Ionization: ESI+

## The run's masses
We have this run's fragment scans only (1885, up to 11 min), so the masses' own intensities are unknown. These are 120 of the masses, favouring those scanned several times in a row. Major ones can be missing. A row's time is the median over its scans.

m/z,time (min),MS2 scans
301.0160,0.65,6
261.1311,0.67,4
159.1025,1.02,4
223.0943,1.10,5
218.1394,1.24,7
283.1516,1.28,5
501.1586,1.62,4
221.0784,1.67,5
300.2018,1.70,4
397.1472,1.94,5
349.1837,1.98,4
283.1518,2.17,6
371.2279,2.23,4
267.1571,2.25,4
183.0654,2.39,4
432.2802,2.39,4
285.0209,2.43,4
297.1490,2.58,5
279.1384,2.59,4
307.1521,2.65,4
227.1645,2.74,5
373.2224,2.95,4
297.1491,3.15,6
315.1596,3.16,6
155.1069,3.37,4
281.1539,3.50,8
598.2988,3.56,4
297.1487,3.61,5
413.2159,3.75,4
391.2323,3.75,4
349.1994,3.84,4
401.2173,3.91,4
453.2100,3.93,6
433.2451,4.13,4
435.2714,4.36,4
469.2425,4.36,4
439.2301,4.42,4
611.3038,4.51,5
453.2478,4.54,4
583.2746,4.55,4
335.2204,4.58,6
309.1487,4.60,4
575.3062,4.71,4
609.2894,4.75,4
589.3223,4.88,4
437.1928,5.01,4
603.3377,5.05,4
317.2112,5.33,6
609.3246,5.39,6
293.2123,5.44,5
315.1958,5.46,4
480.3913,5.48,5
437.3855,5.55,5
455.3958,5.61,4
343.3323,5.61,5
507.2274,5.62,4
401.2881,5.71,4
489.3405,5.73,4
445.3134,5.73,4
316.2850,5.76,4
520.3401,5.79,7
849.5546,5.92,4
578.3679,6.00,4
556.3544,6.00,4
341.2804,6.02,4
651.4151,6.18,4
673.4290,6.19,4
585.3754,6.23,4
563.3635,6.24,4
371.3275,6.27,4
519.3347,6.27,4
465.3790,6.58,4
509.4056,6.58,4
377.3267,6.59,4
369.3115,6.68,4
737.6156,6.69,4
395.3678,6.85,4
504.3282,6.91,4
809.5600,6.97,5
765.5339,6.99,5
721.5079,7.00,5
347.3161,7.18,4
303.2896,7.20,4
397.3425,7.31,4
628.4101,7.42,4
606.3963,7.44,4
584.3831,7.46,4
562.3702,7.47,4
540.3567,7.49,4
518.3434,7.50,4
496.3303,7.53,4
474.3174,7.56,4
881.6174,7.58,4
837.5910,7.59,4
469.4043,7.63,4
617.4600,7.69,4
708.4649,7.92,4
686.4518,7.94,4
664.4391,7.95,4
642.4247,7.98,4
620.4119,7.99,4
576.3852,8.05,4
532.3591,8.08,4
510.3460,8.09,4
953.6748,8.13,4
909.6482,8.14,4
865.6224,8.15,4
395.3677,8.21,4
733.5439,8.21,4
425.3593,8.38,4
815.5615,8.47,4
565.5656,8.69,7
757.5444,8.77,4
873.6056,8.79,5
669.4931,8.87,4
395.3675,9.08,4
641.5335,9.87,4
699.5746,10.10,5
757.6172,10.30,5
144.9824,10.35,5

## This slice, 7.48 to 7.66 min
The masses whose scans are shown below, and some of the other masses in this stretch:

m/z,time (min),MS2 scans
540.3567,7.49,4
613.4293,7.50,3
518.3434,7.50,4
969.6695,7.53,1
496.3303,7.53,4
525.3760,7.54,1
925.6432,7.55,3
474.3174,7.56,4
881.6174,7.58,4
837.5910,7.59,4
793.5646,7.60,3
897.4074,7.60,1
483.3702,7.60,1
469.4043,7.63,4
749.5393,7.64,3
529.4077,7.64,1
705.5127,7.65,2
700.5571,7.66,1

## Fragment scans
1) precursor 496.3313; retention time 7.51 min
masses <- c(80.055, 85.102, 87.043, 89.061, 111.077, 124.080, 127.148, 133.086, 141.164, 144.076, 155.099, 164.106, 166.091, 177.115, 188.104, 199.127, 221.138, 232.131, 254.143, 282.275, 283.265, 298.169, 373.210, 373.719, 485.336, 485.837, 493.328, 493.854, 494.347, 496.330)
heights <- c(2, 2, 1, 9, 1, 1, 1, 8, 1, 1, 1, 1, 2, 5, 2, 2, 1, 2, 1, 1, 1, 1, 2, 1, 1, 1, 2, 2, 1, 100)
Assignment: Small ions: 141.164 C10H21+, 133.086 C6H13O3+, 127.148 C9H19+, 87.043 C4H7O2+. Possible markers: 133.086 (polyethylene glycol unit).

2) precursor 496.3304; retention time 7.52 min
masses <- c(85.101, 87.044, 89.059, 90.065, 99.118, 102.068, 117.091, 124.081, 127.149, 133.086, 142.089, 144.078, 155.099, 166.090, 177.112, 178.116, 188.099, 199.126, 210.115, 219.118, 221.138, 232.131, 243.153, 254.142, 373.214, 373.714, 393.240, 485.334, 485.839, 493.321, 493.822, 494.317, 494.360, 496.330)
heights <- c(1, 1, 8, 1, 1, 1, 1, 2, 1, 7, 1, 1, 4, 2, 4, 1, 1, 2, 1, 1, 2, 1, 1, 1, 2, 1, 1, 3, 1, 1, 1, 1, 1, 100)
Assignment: Small ions: 133.086 C6H13O3+, 117.091 C6H13O2+, 89.059 C4H9O2+, 87.044 C4H7O2+, 85.101 C6H13+. Possible markers: 133.086 (polyethylene glycol unit), 89.059 (polyethylene glycol unit).

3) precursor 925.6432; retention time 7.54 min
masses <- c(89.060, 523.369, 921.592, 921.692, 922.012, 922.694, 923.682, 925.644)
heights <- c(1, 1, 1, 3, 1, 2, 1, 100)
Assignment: Tentative composition C46H94NaO16+. Another ion of the same compound would help confirm this.

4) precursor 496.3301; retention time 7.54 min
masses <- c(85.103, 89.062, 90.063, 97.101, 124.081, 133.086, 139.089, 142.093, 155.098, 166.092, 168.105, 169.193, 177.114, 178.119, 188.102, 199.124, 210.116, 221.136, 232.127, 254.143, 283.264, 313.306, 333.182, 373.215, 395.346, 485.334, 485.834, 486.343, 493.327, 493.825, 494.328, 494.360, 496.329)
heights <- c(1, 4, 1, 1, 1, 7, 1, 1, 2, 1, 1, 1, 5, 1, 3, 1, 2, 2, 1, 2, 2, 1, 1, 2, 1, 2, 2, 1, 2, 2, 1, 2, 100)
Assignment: Small ions: 133.086 C6H13O3+, 97.101 C7H13+. Possible markers: 133.086 (polyethylene glycol unit).

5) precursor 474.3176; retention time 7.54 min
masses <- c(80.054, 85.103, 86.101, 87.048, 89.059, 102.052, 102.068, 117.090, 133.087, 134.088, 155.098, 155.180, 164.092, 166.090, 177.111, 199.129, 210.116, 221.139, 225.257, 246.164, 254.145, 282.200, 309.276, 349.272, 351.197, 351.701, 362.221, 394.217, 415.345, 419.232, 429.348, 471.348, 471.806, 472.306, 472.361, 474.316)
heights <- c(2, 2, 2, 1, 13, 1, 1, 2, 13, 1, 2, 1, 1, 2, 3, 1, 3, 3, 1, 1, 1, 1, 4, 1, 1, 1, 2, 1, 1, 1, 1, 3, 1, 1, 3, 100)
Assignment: Small ions: 164.092 C6H14NO4+, 89.059 C4H9O2+. Possible markers: 89.059 (polyethylene glycol unit).

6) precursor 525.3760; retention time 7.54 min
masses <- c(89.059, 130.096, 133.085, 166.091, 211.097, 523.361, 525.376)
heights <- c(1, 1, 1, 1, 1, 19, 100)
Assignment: Tentative composition C28H54NaO7+. This scan alone may not settle the call.

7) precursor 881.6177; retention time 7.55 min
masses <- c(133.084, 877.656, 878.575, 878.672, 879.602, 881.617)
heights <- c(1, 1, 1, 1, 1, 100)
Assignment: Ion formula C44H90NaO15+; adduct and structure open. Another ion of the same compound would help confirm this.

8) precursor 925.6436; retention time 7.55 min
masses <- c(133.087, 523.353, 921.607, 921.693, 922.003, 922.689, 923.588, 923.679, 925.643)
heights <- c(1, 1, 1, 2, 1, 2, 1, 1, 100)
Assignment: Tentative composition C46H94NaO16+. Another ion of the same compound would help confirm this.

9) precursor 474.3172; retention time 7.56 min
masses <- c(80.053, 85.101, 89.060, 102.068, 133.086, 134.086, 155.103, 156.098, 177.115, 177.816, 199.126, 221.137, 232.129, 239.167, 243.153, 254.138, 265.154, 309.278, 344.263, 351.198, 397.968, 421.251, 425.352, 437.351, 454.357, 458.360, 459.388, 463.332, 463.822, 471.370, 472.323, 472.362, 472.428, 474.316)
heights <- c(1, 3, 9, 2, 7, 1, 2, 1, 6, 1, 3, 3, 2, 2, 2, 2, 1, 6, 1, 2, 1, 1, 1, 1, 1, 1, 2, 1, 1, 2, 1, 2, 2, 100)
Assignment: Small ions: 133.086 C6H13O3+, 89.060 C4H9O2+, 85.101 C6H13+. Possible markers: 133.086 (polyethylene glycol unit), 89.060 (polyethylene glycol unit).

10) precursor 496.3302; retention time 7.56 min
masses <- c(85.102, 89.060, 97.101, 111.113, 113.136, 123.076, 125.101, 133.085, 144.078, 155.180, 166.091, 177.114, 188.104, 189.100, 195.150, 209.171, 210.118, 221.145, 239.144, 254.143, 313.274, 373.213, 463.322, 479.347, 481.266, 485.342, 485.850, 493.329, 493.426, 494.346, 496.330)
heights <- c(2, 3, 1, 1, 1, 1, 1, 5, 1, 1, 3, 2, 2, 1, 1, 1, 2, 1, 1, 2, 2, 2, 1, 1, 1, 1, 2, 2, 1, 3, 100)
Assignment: Small ions: 97.101 C7H13+, 89.060 C4H9O2+, 85.102 C6H13+. Possible markers: 89.060 (polyethylene glycol unit).

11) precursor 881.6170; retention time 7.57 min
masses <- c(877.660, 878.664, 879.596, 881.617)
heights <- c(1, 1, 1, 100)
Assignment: Tentative composition C44H90NaO15+. Another ion of the same compound would help confirm this.

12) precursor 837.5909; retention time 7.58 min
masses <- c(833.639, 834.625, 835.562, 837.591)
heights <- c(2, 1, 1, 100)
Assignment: Tentative composition C42H86NaO14+. Another ion of the same compound would help confirm this.

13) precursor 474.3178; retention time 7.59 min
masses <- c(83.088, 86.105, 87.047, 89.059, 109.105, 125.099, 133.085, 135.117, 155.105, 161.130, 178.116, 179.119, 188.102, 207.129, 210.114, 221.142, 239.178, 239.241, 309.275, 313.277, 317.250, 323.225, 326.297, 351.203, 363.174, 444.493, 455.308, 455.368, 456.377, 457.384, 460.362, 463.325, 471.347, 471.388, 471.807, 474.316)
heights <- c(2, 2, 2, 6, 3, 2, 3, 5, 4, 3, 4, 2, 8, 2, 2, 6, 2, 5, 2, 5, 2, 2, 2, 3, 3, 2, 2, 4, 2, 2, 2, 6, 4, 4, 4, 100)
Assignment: Small ions: 135.117 C10H15+, 89.059 C4H9O2+. Possible markers: 89.059 (polyethylene glycol unit).

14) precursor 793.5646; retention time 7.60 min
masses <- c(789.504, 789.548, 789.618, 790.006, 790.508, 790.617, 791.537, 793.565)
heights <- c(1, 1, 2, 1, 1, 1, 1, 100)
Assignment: Tentative composition C40H82NaO13+. Another ion of the same compound would help confirm this.

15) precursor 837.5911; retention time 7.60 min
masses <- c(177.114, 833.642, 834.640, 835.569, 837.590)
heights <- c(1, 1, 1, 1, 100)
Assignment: Tentative composition C42H86NaO14+. Another ion of the same compound would help confirm this.

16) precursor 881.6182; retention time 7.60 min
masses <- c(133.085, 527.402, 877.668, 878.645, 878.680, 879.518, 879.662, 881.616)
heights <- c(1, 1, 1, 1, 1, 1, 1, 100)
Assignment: Tentative composition C44H90NaO15+. Another ion of the same compound would help confirm this.

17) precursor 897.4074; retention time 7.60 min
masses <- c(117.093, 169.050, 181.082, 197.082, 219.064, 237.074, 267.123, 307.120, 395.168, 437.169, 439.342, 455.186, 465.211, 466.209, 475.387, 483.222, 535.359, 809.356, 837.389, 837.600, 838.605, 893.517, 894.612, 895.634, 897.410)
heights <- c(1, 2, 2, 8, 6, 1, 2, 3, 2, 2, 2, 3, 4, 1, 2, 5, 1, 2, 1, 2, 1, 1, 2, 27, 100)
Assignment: Tentative composition C42H66NaO19+.

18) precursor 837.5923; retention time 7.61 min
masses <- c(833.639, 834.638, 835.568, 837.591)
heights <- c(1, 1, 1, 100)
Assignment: Tentative composition C42H86NaO14+. Another ion of the same compound would help confirm this.

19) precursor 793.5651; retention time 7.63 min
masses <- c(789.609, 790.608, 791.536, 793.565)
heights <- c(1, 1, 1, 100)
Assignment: Tentative composition C40H82NaO13+. Another ion of the same compound would help confirm this.

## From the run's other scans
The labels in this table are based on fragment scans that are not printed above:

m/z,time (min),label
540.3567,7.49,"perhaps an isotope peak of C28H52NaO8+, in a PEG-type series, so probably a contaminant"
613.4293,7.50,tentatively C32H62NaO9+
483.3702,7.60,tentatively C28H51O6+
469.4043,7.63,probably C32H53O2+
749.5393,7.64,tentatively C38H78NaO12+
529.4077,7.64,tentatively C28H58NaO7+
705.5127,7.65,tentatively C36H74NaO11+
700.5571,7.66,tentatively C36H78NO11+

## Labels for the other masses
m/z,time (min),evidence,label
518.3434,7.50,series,"likely an ethoxylated polymer, one of a series 44.026 Da apart in neutral mass"
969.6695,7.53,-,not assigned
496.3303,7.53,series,"likely an ethoxylated polymer, one of a series 44.026 Da apart in neutral mass"
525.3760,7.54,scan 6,tentatively C28H54NaO7+
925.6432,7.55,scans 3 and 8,tentatively C46H94NaO16+
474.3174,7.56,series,"likely an ethoxylated polymer, one of a series 44.026 Da apart in neutral mass"
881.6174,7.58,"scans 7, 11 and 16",probably C44H90NaO15+
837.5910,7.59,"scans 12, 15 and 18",tentatively C42H86NaO14+
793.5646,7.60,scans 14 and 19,tentatively C40H82NaO13+
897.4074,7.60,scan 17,tentatively C42H66NaO19+